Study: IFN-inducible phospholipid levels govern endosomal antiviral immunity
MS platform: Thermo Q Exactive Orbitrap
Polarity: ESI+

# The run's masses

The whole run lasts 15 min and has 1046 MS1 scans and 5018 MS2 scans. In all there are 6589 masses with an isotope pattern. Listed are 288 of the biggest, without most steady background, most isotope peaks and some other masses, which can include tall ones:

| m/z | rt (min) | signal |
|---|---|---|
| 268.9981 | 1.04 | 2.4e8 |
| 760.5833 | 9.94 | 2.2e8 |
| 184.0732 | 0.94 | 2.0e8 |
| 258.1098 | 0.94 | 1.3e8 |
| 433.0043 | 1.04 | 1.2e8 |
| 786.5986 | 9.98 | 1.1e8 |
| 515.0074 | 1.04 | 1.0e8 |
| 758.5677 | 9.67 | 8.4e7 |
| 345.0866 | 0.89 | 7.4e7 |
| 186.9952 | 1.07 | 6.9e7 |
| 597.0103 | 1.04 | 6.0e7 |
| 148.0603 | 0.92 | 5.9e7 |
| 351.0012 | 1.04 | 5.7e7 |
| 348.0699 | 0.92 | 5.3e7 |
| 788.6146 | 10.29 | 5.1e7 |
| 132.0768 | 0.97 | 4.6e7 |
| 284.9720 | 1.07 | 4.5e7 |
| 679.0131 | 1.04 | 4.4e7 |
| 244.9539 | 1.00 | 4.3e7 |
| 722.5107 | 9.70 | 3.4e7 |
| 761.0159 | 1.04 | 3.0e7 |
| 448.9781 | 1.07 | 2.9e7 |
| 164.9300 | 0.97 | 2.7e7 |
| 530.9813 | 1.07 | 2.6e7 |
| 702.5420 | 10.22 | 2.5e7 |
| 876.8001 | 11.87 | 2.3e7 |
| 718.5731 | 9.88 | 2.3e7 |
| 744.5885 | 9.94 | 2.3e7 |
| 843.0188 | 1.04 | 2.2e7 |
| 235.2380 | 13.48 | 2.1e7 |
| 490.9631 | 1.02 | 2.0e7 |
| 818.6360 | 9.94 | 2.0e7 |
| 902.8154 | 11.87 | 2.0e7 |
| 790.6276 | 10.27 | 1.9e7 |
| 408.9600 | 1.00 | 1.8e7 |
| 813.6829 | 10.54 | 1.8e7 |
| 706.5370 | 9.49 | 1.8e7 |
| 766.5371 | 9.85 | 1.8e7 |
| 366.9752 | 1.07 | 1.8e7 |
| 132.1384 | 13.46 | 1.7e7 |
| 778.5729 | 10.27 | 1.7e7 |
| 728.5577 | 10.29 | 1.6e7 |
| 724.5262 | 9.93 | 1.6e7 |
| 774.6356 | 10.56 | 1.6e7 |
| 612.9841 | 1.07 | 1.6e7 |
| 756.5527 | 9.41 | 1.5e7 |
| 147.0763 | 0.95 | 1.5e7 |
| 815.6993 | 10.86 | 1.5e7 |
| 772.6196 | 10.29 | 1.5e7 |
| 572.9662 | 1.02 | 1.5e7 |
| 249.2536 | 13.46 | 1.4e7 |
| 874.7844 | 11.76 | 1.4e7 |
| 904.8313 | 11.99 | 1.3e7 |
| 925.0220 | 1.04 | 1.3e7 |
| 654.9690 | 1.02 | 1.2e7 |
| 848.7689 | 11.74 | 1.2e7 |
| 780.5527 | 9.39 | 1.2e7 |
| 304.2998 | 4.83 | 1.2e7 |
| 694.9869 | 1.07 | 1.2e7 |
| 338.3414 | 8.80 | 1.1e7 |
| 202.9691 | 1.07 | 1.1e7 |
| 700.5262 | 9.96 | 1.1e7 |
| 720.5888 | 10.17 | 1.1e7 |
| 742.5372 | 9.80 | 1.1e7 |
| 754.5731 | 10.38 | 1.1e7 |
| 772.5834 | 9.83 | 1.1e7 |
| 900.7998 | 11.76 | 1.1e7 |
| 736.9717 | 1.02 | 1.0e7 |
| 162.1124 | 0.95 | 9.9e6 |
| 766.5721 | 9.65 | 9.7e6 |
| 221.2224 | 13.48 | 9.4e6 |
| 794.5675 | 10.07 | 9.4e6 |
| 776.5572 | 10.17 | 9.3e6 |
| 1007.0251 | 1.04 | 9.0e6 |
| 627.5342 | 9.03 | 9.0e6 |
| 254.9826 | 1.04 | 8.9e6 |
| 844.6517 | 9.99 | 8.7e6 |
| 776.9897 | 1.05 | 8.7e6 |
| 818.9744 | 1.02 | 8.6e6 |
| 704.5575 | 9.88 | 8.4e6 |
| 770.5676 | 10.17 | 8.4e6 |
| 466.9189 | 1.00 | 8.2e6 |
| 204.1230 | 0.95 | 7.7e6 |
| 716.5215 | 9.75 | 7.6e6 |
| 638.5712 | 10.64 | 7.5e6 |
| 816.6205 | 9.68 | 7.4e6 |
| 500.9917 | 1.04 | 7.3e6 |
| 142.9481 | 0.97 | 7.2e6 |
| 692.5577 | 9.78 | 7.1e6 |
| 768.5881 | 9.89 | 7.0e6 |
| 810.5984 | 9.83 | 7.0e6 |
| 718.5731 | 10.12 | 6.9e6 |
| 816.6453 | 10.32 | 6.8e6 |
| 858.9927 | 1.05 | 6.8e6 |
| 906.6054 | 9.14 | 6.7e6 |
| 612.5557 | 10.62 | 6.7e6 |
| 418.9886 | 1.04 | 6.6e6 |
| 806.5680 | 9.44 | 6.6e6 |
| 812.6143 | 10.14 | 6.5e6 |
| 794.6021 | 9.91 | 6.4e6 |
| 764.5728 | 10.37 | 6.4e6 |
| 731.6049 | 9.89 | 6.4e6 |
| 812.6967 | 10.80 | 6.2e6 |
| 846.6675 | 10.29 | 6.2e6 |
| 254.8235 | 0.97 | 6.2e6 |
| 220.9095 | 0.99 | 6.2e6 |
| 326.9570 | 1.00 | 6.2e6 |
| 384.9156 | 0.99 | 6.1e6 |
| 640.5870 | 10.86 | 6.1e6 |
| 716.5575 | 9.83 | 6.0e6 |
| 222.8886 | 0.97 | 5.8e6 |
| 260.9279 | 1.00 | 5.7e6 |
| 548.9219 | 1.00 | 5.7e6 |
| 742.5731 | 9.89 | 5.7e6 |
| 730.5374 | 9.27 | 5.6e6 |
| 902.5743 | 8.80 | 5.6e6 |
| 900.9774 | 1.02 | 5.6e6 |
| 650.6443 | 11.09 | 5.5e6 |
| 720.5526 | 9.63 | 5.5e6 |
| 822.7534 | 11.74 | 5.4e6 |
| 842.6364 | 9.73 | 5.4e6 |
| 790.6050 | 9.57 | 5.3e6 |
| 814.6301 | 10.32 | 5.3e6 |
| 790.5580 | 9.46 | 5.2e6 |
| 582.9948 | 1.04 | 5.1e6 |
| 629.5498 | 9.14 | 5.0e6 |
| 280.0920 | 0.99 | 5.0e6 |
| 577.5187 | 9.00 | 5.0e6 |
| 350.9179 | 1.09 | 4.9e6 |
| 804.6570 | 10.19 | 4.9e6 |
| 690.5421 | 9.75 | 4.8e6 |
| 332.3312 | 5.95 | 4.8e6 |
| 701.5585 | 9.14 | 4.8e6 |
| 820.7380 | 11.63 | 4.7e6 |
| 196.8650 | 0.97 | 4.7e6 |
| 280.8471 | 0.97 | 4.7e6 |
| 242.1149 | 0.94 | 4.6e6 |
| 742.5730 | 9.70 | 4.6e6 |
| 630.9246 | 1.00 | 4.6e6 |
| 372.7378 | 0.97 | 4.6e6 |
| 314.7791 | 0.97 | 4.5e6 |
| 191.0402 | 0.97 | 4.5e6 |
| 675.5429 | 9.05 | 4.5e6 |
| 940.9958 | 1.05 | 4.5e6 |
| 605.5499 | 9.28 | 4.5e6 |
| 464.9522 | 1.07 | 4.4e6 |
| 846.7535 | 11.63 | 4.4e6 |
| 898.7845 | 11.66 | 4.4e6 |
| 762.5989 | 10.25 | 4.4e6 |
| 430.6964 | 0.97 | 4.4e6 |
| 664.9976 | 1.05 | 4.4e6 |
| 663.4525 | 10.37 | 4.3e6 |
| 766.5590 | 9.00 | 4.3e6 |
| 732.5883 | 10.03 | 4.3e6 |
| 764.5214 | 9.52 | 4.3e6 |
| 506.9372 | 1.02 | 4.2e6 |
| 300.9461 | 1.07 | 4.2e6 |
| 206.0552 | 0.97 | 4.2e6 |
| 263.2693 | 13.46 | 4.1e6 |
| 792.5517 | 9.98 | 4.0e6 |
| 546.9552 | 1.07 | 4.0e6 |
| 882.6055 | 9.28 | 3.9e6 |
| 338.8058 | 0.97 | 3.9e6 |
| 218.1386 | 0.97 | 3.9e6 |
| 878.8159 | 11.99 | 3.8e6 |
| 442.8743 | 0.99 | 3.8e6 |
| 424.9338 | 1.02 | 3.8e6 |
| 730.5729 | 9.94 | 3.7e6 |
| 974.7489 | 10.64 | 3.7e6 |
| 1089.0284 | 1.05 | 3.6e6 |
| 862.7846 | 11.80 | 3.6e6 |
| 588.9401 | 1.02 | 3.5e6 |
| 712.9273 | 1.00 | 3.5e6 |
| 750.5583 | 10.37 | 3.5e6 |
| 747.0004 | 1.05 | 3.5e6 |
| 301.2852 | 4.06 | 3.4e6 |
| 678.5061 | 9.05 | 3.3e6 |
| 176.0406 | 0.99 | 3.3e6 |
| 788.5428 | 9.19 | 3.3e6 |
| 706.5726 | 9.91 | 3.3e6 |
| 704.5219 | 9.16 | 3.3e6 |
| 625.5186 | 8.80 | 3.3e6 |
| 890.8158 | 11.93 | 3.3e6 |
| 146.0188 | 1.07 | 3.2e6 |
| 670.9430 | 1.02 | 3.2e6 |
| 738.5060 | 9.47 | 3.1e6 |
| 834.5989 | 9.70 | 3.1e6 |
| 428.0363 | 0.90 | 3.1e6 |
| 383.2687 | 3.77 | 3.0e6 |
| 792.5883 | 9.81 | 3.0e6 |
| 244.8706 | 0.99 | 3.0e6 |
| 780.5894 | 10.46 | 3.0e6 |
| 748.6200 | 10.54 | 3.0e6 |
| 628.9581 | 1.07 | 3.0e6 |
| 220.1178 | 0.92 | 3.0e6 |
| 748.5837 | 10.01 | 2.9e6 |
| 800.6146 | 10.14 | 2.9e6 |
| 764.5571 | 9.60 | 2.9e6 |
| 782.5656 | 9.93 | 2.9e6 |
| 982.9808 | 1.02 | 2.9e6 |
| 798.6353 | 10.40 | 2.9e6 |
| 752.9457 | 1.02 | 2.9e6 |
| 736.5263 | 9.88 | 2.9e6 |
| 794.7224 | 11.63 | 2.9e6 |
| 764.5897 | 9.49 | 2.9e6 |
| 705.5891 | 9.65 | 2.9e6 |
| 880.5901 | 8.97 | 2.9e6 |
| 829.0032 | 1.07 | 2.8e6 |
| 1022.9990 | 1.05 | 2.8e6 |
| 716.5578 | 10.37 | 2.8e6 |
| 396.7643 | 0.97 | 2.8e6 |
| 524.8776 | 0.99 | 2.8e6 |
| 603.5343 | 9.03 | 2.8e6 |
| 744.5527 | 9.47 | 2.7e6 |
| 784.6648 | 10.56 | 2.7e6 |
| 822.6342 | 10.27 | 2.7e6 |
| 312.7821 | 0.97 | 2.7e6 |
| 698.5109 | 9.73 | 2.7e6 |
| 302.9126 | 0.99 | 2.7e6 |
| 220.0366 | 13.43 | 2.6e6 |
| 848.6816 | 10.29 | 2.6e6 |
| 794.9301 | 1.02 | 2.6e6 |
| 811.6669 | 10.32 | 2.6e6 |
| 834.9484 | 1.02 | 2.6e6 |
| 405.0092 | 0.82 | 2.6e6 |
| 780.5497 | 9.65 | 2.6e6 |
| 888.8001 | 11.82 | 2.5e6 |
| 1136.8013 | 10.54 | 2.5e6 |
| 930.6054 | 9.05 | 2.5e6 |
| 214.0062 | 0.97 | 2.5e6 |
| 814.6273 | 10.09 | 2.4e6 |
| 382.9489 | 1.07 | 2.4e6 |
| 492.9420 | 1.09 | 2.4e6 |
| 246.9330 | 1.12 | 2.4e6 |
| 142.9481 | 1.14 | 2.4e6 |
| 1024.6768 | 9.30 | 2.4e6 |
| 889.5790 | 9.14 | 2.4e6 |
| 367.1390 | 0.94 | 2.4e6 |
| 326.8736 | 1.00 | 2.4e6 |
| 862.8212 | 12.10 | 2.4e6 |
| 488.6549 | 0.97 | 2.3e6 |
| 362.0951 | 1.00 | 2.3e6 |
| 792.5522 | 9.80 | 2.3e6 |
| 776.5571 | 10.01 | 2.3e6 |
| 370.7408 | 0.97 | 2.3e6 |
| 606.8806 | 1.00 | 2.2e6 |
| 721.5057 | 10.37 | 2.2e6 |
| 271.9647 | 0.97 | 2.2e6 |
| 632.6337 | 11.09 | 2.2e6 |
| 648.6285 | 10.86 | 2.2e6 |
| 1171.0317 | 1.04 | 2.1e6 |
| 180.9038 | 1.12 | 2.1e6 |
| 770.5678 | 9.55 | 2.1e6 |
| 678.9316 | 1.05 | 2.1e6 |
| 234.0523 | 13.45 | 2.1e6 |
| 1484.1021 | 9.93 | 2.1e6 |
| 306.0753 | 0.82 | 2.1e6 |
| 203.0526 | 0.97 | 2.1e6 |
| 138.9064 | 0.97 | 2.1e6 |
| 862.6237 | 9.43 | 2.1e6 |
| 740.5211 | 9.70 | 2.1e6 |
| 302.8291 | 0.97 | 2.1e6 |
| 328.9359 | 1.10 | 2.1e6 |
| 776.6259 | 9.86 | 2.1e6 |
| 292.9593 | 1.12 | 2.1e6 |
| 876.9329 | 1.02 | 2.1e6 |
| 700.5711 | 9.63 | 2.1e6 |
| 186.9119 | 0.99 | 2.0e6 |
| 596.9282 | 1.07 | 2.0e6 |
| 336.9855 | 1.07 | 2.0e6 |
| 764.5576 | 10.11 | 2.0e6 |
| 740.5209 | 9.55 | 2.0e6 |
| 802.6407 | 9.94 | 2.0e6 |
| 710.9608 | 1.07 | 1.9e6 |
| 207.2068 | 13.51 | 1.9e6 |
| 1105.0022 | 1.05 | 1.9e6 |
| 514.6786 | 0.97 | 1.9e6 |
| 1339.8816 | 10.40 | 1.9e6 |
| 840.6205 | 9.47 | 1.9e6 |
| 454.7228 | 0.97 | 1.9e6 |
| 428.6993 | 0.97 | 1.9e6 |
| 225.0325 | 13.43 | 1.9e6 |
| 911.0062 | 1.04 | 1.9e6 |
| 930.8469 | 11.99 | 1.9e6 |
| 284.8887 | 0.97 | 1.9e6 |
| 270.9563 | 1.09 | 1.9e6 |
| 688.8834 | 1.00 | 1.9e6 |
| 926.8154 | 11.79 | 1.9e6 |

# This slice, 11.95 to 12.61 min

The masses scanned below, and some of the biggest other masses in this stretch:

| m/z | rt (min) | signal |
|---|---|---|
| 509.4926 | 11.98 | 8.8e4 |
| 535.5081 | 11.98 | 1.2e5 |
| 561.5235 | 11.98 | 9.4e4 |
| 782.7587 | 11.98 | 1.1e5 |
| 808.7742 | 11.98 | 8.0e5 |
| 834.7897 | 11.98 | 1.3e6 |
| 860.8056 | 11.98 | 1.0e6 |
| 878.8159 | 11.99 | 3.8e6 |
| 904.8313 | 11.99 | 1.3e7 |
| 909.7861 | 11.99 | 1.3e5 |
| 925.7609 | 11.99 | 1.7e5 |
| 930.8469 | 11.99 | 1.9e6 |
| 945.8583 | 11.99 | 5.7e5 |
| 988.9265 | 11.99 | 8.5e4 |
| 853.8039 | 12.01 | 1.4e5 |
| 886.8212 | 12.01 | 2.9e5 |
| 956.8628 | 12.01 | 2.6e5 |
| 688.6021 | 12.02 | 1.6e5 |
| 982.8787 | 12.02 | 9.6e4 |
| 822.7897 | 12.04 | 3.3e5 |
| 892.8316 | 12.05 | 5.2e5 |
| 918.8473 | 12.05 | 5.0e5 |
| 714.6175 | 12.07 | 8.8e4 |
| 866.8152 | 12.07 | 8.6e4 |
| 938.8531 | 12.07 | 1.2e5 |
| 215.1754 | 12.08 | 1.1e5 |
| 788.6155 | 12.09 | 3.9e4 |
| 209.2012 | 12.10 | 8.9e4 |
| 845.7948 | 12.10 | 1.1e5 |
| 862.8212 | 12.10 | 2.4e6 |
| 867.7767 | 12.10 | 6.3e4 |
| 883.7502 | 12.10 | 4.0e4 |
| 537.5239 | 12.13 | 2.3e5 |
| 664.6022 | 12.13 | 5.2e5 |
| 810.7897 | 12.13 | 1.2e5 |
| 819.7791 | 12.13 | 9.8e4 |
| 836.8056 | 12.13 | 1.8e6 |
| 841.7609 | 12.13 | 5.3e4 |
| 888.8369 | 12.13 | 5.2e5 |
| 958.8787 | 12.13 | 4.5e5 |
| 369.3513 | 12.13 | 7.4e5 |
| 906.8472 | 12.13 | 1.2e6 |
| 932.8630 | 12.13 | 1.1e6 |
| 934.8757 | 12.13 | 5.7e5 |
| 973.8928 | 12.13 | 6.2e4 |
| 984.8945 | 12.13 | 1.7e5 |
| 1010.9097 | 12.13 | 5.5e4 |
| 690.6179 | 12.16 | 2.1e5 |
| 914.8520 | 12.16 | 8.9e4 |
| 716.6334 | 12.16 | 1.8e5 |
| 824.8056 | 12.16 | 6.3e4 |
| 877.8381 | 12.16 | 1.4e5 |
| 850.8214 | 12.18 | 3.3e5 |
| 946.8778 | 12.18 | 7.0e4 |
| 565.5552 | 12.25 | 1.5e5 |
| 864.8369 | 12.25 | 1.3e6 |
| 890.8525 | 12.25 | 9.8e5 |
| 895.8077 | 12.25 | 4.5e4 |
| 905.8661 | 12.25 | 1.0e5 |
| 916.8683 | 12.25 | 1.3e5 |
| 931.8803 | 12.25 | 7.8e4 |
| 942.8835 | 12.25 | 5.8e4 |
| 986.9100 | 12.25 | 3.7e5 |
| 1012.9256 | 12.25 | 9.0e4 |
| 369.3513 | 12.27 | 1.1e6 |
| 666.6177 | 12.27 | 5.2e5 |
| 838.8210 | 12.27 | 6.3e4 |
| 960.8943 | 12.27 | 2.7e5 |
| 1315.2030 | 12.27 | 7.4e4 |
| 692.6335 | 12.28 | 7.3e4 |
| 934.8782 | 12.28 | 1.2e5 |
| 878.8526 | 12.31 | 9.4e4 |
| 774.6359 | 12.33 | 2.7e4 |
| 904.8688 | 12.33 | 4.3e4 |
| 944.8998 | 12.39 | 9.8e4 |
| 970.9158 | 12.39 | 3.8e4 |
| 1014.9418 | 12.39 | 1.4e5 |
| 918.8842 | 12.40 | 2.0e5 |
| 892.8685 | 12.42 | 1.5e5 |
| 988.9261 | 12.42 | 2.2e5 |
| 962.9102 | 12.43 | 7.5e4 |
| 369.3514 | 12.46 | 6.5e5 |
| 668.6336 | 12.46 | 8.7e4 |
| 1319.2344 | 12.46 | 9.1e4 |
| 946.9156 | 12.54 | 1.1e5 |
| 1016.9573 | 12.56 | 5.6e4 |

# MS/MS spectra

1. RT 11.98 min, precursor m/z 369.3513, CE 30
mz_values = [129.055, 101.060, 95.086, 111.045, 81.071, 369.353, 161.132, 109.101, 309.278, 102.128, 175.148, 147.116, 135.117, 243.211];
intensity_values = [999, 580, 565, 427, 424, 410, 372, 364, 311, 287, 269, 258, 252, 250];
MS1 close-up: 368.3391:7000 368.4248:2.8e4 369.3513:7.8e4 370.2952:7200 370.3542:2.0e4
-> Composition C27H45+; not identified further. A better scan would help confirm this.

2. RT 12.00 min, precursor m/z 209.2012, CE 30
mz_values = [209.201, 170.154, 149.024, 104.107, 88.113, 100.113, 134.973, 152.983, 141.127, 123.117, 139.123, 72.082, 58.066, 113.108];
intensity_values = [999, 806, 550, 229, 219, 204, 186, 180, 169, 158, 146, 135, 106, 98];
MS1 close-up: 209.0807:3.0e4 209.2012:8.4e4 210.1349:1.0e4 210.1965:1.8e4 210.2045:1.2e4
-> Ion formula probably C13H25N2+. This spectrum alone may not be enough to confirm it. Much of the strong signal is not assigned to this ion.

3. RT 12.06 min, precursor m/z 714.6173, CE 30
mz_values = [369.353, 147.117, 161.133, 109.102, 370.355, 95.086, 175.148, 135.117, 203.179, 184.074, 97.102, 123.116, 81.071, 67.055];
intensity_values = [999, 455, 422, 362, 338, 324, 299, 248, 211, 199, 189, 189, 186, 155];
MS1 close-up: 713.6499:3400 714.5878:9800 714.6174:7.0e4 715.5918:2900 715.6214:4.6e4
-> [M+NH4]+ of CE 22:6, C49H76O2 (rule-based lipid annotation).
Annotated peaks: 67.055 = C5H7+; 81.071 = C6H9+; 95.086 = C7H11+; 97.102 = C7H13+; 109.102 = C8H13+; 123.116 = C9H15+; 135.117 = C10H15+; 147.117 = C11H15+; 161.133 = C12H17+; 175.148 = C13H19+; 369.353 = C27H45+

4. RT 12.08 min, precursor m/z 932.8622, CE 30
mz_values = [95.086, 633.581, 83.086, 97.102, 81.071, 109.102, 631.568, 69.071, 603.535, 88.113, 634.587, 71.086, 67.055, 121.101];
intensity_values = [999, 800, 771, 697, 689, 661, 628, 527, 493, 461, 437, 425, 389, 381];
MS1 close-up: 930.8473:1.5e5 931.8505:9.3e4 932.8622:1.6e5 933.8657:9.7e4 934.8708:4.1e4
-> Composition C59H114NO6+; not identified further. (p = 1.00). Likely class: Glycerolipids.
Annotated peaks: 67.055 = C5H7+; 69.071 = C5H9+; 71.086 = C5H11+; 81.071 = C6H9+; 83.086 = C6H11+; 95.086 = C7H11+; 97.102 = C7H13+; 109.102 = C8H13+; 121.101 = C9H13+; 603.535 = C39H71O4+; 631.568 = C41H75O4+

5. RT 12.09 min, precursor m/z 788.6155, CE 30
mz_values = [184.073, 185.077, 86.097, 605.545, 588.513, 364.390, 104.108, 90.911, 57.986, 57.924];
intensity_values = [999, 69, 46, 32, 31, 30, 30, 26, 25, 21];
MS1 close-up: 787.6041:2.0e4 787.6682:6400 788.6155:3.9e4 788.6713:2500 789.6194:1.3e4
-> Fragments are those of a phosphatidylcholine. Mass fits PC 36:1, C44H86NO8P, as [M+H]+.
Annotated peaks: 86.097 = C5H12N+; 184.073 = C5H15NO4P+

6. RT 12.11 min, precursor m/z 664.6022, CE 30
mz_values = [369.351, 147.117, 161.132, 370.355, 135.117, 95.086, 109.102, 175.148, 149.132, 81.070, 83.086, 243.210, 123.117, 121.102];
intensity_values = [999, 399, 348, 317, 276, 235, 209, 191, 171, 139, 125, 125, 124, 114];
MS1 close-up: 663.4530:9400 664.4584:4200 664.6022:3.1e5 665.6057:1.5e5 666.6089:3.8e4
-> CE 18:3, C45H74O2, [M+NH4]+; cholesteryl ester by its class-specific fragments. Double-bond position and branching are not determined.
Annotated peaks: 81.070 = C6H9+; 83.086 = C6H11+; 95.086 = C7H11+; 109.102 = C8H13+; 121.102 = C9H13+; 123.117 = C9H15+; 135.117 = C10H15+; 147.117 = C11H15+; 149.132 = C11H17+; 161.132 = C12H17+; 175.148 = C13H19+; 369.351 = C27H45+

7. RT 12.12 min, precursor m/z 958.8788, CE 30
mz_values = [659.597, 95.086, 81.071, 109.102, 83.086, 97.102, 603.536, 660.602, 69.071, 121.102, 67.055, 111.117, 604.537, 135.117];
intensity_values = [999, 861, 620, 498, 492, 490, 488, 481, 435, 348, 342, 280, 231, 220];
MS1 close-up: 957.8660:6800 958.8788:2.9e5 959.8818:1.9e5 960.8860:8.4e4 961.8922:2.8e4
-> Level 3: TG 58:3 | C61H112O6 | [M+NH4]+.
Annotated peaks: 67.055 = C5H7+; 69.071 = C5H9+; 81.071 = C6H9+; 83.086 = C6H11+; 95.086 = C7H11+; 97.102 = C7H13+; 109.102 = C8H13+; 111.117 = C8H15+; 121.102 = C9H13+; 135.117 = C10H15+; 603.536 = C39H71O4+; 659.597 = C43H79O4+

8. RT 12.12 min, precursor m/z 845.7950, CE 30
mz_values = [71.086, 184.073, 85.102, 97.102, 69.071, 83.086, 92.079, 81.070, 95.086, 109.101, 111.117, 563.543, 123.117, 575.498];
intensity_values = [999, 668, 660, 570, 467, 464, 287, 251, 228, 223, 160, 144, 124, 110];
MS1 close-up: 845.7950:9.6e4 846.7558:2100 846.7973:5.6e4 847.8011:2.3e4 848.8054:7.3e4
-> Fragments with one fitting formula: 123.117 C9H15+, 111.117 C8H15+, 109.101 C8H13+, 97.102 C7H13+, 95.086 C7H11+, 85.102 C6H13+, 83.086 C6H11+, 81.070 C6H9+, 71.086 C5H11+, 69.071 C5H9+.

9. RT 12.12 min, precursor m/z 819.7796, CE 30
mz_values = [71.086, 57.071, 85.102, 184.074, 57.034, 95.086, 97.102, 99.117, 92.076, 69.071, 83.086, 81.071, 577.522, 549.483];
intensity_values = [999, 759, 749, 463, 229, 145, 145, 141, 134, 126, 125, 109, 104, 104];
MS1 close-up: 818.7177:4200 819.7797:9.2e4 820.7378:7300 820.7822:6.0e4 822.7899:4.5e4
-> Fragments with one fitting formula: 99.117 C7H15+, 97.102 C7H13+, 95.086 C7H11+, 85.102 C6H13+, 83.086 C6H11+, 81.071 C6H9+, 71.086 C5H11+, 69.071 C5H9+, 57.071 C4H9+, 57.034 C3H5O+.

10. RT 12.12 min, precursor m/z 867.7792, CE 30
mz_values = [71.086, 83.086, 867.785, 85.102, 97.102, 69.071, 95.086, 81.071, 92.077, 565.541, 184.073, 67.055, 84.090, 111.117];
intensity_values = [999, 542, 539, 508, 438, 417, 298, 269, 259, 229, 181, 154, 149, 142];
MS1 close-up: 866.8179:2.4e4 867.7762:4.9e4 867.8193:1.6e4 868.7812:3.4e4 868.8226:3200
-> Ion formula probably C57H103O5+.
Annotated peaks: 67.055 = C5H7+; 69.071 = C5H9+; 71.086 = C5H11+; 81.071 = C6H9+; 83.086 = C6H11+; 85.102 = C6H13+; 95.086 = C7H11+; 97.102 = C7H13+; 111.117 = C8H15+; 867.785 = C57H103O5+ (precursor)

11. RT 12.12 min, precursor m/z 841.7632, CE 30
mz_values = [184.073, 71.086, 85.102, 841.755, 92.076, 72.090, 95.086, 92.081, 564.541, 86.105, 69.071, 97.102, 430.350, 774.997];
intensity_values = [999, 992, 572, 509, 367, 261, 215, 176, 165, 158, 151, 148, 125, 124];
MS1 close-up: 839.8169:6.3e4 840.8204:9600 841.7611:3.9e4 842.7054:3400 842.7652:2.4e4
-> Fragments with one fitting formula: 97.102 C7H13+, 95.086 C7H11+, 85.102 C6H13+, 71.086 C5H11+, 69.071 C5H9+.

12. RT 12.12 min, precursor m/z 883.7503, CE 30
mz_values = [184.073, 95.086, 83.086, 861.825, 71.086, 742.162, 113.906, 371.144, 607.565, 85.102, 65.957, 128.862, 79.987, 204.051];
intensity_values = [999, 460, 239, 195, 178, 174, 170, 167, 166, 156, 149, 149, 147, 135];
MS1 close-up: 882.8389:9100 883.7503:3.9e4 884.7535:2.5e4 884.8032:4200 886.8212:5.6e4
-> Fragments with one fitting formula: 95.086 C7H11+, 85.102 C6H13+, 83.086 C6H11+, 71.086 C5H11+.

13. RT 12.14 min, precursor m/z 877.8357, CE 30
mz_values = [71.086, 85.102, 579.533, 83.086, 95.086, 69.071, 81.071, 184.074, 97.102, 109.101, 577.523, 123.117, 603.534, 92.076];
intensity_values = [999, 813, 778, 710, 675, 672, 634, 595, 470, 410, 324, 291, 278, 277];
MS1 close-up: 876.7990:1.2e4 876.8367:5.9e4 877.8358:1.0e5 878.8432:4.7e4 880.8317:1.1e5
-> Fragments with one fitting formula: 123.117 C9H15+, 109.101 C8H13+, 97.102 C7H13+, 95.086 C7H11+, 85.102 C6H13+, 83.086 C6H11+, 81.071 C6H9+, 71.086 C5H11+, 69.071 C5H9+.

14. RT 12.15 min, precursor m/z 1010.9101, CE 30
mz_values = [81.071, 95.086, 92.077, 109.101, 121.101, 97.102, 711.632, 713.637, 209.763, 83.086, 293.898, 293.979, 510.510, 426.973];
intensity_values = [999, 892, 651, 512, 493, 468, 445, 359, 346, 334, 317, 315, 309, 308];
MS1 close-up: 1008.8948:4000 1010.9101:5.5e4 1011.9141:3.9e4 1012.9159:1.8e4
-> Composition C65H120NO6+; not identified further. (p = 1.00). Likely class: Glycerolipids.
Annotated peaks: 81.071 = C6H9+; 83.086 = C6H11+; 95.086 = C7H11+; 97.102 = C7H13+; 109.101 = C8H13+; 121.101 = C9H13+; 711.632 = C47H83O4+; 713.637 = C46H83NO4+•

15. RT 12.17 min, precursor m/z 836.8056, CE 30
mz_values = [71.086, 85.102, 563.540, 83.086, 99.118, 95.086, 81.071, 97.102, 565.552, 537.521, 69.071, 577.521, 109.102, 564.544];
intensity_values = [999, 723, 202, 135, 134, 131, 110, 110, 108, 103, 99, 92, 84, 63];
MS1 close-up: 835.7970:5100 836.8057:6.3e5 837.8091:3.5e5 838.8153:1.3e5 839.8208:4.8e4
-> Ion C53H106NO5+, likely [M+NH4]+ of C53H102O5; structure open. (p = 0.96). Likely class: Glycerolipids.
Annotated peaks: 69.071 = C5H9+; 71.086 = C5H11+; 81.071 = C6H9+; 83.086 = C6H11+; 85.102 = C6H13+; 95.086 = C7H11+; 97.102 = C7H13+; 99.118 = C7H15+; 109.102 = C8H13+; 563.540 = C37H71O3+

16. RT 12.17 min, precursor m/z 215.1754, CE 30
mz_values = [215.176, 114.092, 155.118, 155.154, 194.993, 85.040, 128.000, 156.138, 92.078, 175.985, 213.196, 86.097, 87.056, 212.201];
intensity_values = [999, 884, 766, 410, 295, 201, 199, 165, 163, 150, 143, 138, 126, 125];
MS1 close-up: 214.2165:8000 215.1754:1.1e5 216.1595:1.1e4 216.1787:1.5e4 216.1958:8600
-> Ion C11H23N2O2+, likely [M+H]+ of C11H22N2O2; structure open. (p = 0.93).
Possible structures for C11H22N2O2 [M+H]+ (probability): 0.11 CC(=O)CC(C)NCCCCNC(C)=O; 0.06 N-(4-acetamidobutyl)pentanamide, CCCCC(=O)NCCCCNC(C)=O (in silico); 0.83 other
Annotated peaks: 85.040 = C3H5N2O+; 86.097 = C5H12N+; 87.056 = C3H7N2O+; 114.092 = C6H12NO+; 155.118 = C8H15N2O+; 155.154 = C9H19N2+; 156.138 = C9H18NO+; 215.176 = C11H23N2O2+ (precursor)

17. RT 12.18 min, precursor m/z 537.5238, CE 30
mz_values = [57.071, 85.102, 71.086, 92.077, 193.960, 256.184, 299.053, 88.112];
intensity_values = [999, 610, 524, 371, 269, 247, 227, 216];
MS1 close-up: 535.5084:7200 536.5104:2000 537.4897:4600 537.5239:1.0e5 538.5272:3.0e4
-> Fragments with one fitting formula: 88.112 C5H14N+, 85.102 C6H13+, 71.086 C5H11+, 57.071 C4H9+.

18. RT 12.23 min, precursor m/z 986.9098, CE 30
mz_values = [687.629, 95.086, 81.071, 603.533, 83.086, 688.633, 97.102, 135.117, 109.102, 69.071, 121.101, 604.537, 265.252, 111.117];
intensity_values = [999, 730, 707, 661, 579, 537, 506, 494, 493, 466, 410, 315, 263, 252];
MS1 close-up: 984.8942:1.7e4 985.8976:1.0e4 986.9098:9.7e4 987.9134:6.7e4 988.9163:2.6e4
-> Lipid: TG 60:3 (C63H116O6, [M+NH4]+).
Annotated peaks: 69.071 = C5H9+; 81.071 = C6H9+; 83.086 = C6H11+; 95.086 = C7H11+; 97.102 = C7H13+; 109.102 = C8H13+; 111.117 = C8H15+; 121.101 = C9H13+; 135.117 = C10H15+; 687.629 = C45H83O4+

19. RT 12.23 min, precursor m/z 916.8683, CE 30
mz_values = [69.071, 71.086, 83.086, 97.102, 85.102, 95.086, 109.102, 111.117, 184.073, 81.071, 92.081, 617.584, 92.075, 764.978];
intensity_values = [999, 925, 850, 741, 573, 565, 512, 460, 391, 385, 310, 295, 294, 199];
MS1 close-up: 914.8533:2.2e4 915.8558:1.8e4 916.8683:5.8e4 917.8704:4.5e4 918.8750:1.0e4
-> Fragments with one fitting formula: 111.117 C8H15+, 109.102 C8H13+, 97.102 C7H13+, 95.086 C7H11+, 85.102 C6H13+, 83.086 C6H11+, 81.071 C6H9+, 71.086 C5H11+, 69.071 C5H9+.

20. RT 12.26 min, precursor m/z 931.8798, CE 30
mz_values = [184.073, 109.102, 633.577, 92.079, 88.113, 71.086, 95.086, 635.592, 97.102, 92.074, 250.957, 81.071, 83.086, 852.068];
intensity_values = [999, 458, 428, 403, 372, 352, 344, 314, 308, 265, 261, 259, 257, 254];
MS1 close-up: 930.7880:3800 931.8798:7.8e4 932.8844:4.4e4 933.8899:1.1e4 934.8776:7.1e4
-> Fragments with one fitting formula: 109.102 C8H13+, 97.102 C7H13+, 95.086 C7H11+, 88.113 C5H14N+, 83.086 C6H11+, 81.071 C6H9+, 71.086 C5H11+.

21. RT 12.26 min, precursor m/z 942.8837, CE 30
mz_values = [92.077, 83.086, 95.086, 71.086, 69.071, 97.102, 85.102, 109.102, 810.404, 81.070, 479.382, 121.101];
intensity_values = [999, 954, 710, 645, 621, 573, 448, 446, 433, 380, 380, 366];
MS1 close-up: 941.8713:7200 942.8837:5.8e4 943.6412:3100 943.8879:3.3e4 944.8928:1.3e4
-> Ion formula probably C61H116NO5+. (p = 0.61).
Annotated peaks: 69.071 = C5H9+; 71.086 = C5H11+; 81.070 = C6H9+; 83.086 = C6H11+; 85.102 = C6H13+; 95.086 = C7H11+; 97.102 = C7H13+; 109.102 = C8H13+; 121.101 = C9H13+

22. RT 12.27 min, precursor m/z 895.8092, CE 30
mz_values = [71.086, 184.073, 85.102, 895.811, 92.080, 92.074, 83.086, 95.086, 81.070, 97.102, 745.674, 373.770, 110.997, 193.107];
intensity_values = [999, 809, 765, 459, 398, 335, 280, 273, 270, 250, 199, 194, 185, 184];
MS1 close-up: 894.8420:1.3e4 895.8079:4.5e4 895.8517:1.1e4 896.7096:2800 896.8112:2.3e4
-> Fragments with one fitting formula: 97.102 C7H13+, 95.086 C7H11+, 85.102 C6H13+, 83.086 C6H11+, 81.070 C6H9+, 71.086 C5H11+.

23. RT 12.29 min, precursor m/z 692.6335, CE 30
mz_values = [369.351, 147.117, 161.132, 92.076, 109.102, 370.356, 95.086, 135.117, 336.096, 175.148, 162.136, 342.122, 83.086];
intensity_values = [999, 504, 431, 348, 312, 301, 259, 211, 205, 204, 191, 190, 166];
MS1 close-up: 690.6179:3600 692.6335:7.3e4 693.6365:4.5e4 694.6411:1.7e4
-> CE 20:3, C47H78O2, [M+NH4]+; cholesteryl ester by its class-specific fragments.
Annotated peaks: 83.086 = C6H11+; 95.086 = C7H11+; 109.102 = C8H13+; 135.117 = C10H15+; 147.117 = C11H15+; 161.132 = C12H17+

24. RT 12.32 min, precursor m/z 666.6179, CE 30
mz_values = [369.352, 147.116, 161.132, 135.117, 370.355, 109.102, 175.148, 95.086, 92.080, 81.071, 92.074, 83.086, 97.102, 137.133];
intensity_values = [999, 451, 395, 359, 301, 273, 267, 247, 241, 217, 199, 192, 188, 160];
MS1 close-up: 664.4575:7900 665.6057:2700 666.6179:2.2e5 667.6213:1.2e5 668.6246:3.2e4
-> cholesteryl ester; CE 18:2; C45H76O2; [M+NH4]+.
Annotated peaks: 81.071 = C6H9+; 83.086 = C6H11+; 95.086 = C7H11+; 97.102 = C7H13+; 109.102 = C8H13+; 135.117 = C10H15+; 137.133 = C10H17+; 161.132 = C12H17+; 175.148 = C13H19+; 369.352 = C27H45+

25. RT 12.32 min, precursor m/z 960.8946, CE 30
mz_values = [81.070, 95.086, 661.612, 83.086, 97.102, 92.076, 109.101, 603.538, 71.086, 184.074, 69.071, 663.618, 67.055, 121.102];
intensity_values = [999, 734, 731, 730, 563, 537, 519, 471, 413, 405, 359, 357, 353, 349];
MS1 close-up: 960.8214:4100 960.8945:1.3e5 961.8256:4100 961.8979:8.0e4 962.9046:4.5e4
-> Level 4: C61H118NO6+.
Annotated peaks: 67.055 = C5H7+; 69.071 = C5H9+; 71.086 = C5H11+; 81.070 = C6H9+; 83.086 = C6H11+; 95.086 = C7H11+; 97.102 = C7H13+; 109.101 = C8H13+; 121.102 = C9H13+; 603.538 = C39H71O4+

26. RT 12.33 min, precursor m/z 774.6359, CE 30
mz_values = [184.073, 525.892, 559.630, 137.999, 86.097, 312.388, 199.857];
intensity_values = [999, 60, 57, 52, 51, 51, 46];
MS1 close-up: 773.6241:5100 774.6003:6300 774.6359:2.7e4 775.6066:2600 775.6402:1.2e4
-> Lipid: PC O-36:1 (C44H88NO7P, [M+H]+).
Annotated peaks: 86.097 = C5H12N+; 184.073 = C5H15NO4P+

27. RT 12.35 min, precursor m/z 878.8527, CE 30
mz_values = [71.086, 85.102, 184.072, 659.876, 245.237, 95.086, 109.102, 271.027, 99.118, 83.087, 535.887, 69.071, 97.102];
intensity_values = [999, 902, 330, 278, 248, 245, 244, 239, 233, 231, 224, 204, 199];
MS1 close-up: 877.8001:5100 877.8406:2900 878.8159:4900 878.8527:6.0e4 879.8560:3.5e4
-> Fragments with one fitting formula: 109.102 C8H13+, 99.118 C7H15+, 97.102 C7H13+, 95.086 C7H11+, 85.102 C6H13+, 71.086 C5H11+, 69.071 C5H9+.

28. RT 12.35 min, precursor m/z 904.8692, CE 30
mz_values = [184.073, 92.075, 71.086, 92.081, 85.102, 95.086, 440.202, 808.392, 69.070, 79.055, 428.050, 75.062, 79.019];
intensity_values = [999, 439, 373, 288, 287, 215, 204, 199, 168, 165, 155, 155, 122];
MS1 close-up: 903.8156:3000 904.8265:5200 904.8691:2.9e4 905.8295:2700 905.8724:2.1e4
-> Fragments with one fitting formula: 95.086 C7H11+, 85.102 C6H13+, 79.055 C6H7+, 71.086 C5H11+, 69.070 C5H9+.

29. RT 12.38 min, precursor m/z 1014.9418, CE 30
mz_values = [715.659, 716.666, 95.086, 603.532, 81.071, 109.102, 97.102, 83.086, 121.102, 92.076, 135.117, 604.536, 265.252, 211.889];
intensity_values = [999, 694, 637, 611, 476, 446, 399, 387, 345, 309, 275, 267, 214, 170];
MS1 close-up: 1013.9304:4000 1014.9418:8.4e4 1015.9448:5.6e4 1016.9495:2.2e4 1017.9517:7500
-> Composition C65H124NO6+; not identified further.

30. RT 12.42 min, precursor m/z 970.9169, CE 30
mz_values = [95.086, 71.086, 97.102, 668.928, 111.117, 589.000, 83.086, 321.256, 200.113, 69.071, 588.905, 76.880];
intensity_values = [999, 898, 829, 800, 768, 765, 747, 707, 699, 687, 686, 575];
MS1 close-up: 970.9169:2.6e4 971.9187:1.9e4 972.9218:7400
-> Ion formula probably C63H120NO5+.
Annotated peaks: 69.071 = C5H9+; 71.086 = C5H11+; 83.086 = C6H11+; 95.086 = C7H11+; 97.102 = C7H13+; 111.117 = C8H15+

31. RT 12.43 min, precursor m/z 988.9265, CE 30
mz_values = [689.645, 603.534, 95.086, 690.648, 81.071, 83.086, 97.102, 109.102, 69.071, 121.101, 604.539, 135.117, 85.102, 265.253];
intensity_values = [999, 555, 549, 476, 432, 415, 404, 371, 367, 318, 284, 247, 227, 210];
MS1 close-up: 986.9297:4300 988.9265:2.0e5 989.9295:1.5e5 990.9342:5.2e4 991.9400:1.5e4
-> triacylglycerol; TG 60:2; C63H118O6; [M+NH4]+.
Annotated peaks: 69.071 = C5H9+; 81.071 = C6H9+; 83.086 = C6H11+; 85.102 = C6H13+; 95.086 = C7H11+; 97.102 = C7H13+; 109.102 = C8H13+; 121.101 = C9H13+; 135.117 = C10H15+; 265.253 = C18H33O+; 603.534 = C39H71O4+; 689.645 = C45H85O4+

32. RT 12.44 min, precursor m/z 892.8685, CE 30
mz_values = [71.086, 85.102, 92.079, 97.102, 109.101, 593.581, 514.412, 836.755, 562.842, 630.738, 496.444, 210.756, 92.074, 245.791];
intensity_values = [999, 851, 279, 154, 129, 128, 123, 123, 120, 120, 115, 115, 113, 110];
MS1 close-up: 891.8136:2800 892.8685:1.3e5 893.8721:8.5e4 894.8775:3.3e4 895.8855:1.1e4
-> Ion C57H114NO5+, likely [M+NH4]+ of C57H110O5; structure open. (p = 0.79). Likely class: Glycerolipids.
Annotated peaks: 71.086 = C5H11+; 85.102 = C6H13+; 97.102 = C7H13+; 109.101 = C8H13+

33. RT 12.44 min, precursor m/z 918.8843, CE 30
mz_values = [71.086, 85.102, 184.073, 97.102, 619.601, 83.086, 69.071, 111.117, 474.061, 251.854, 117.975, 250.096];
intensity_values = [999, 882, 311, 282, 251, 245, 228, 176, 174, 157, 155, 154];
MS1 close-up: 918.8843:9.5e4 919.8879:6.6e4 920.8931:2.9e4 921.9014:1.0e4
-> Fragments with one fitting formula: 111.117 C8H15+, 97.102 C7H13+, 85.102 C6H13+, 83.086 C6H11+, 71.086 C5H11+, 69.071 C5H9+.

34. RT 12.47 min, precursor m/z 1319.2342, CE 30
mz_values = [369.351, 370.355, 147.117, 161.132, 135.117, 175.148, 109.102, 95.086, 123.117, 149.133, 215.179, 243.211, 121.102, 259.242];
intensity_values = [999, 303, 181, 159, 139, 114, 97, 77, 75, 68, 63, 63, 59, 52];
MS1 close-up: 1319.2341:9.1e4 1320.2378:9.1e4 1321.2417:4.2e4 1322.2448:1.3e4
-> Fragments with one fitting formula: 149.133 C11H17+, 147.117 C11H15+, 135.117 C10H15+, 123.117 C9H15+, 121.102 C9H13+, 109.102 C8H13+, 95.086 C7H11+.

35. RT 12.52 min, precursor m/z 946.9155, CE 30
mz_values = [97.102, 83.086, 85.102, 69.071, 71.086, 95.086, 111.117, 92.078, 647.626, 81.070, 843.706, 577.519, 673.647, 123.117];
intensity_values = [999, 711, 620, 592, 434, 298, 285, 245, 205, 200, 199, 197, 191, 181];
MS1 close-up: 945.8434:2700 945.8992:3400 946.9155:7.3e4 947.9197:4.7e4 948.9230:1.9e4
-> Ion formula probably C61H120NO5+. A better scan would help confirm this. (p = 0.80).
Annotated peaks: 69.071 = C5H9+; 71.086 = C5H11+; 81.070 = C6H9+; 83.086 = C6H11+; 85.102 = C6H13+; 95.086 = C7H11+; 97.102 = C7H13+; 111.117 = C8H15+; 123.117 = C9H15+; 577.519 = C37H69O4+

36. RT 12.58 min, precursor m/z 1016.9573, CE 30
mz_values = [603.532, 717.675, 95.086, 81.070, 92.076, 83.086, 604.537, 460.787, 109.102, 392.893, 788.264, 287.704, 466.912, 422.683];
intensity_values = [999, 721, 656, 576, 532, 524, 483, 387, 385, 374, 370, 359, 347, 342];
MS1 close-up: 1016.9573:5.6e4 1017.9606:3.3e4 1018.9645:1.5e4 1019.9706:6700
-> Composition C65H126NO6+; not identified further.

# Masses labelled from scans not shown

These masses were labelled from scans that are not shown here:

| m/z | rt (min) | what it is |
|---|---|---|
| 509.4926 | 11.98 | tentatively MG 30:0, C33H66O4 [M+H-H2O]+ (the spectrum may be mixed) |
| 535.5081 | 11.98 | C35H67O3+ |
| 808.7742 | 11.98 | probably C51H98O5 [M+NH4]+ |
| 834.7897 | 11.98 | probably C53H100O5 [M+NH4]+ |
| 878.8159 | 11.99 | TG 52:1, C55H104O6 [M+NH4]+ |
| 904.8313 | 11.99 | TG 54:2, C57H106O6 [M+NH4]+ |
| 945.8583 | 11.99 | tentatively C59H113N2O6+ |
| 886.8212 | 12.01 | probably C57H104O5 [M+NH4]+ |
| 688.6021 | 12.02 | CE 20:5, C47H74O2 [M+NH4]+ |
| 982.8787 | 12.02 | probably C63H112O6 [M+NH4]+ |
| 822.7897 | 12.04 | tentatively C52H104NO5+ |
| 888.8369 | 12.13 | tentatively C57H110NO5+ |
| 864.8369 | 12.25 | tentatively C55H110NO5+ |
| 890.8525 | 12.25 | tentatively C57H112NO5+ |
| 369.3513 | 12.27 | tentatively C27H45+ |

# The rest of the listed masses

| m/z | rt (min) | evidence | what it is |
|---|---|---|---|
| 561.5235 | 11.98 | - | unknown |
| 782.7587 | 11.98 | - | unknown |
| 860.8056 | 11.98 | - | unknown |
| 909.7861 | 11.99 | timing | probably [M+Na]+ of the molecule that gives 904.8313 (TG 54:2) |
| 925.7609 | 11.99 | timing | probably [M+K]+ of the molecule that gives 904.8313 (TG 54:2) |
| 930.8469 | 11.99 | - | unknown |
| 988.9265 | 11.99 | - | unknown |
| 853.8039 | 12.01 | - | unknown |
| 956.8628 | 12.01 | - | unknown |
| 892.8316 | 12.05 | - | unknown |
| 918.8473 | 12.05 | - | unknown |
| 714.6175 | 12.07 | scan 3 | CE 22:6, C49H76O2 [M+NH4]+ |
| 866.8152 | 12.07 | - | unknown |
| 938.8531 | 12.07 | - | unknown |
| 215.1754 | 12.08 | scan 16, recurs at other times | probably C11H22N2O2 [M+H]+ (perhaps background, or a peak's tail) |
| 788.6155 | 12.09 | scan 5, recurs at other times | PC 36:1, C44H86NO8P [M+H]+ (perhaps background, or a peak's tail) |
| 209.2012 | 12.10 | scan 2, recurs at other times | tentatively C13H25N2+ (the spectrum may be mixed) (perhaps background, or a peak's tail) |
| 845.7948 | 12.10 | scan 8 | unknown |
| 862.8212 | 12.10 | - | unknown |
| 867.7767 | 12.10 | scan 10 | tentatively C57H103O5+ |
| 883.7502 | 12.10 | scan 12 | unknown |
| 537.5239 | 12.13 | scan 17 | unknown |
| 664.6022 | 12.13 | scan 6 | CE 18:3, C45H74O2 [M+NH4]+ |
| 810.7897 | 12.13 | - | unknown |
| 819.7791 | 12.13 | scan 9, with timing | probably [M+H]+ of the molecule that gives 836.8056 (C53H102O5) |
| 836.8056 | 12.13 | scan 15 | probably C53H102O5 [M+NH4]+ |
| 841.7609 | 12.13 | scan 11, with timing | probably [M+Na]+ of the molecule that gives 836.8056 (C53H102O5) |
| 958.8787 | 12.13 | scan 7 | TG 58:3, C61H112O6 [M+NH4]+ |
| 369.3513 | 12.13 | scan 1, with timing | C27H45+, probably an in-source fragment of the molecule that gives 664.6022 (CE 18:3) |
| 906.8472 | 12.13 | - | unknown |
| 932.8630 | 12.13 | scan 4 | C59H114NO6+ |
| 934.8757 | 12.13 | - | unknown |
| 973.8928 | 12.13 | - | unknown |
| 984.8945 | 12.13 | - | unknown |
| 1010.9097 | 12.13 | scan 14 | C65H120NO6+ |
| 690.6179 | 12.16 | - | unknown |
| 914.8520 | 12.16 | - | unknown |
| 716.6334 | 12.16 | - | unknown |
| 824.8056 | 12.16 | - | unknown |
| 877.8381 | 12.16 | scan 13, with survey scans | probably an isotope peak of 876.8371 |
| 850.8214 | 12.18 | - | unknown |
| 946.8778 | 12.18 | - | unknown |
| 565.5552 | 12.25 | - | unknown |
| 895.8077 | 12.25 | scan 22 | unknown |
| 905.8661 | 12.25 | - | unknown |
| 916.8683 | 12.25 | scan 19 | unknown |
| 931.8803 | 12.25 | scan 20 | unknown |
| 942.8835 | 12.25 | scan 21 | tentatively C61H116NO5+ |
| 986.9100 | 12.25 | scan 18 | TG 60:3, C63H116O6 [M+NH4]+ |
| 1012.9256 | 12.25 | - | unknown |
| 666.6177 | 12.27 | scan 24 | CE 18:2, C45H76O2 [M+NH4]+ |
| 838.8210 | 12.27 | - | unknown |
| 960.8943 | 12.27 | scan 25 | C61H118NO6+ |
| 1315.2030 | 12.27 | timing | probably [2M+NH4]+ of the molecule that gives 666.6177 (CE 18:2) |
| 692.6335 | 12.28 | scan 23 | CE 20:3, C47H78O2 [M+NH4]+ |
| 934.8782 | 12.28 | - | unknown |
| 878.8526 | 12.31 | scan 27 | unknown |
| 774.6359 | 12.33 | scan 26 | PC O-36:1, C44H88NO7P [M+H]+ |
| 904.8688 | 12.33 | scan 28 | unknown |
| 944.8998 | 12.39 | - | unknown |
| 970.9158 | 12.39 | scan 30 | tentatively C63H120NO5+ |
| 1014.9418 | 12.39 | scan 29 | probably C65H124NO6+ |
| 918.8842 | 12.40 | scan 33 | unknown |
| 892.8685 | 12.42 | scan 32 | probably C57H110O5 [M+NH4]+ |
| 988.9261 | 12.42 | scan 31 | TG 60:2, C63H118O6 [M+NH4]+ |
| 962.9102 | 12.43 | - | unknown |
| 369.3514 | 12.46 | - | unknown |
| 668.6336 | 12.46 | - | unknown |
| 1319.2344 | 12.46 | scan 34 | unknown |
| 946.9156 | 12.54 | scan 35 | tentatively C61H120NO5+ |
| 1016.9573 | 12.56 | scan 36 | probably C65H126NO6+ |

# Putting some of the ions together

- At 11.99 min, 3 masses probably come from one molecule, TG 54:2 (C57H106O6): 904.8313 [M+NH4]+, 909.7861 [M+Na]+ and 925.7609 [M+K]+.
- At 12.13 min, 2 masses probably come from one molecule, CE 18:3 (C45H74O2): 664.6022 [M+NH4]+ and 369.3513 fragment.
- At 12.13 min, 3 masses probably come from one molecule, C53H102O5: 836.8056 [M+NH4]+, 819.7791 [M+H]+ and 841.7609 [M+Na]+.
- At 12.27 min, 2 masses probably come from one molecule, CE 18:2 (C45H76O2): 666.6177 [M+NH4]+ and 1315.2030 [2M+NH4]+.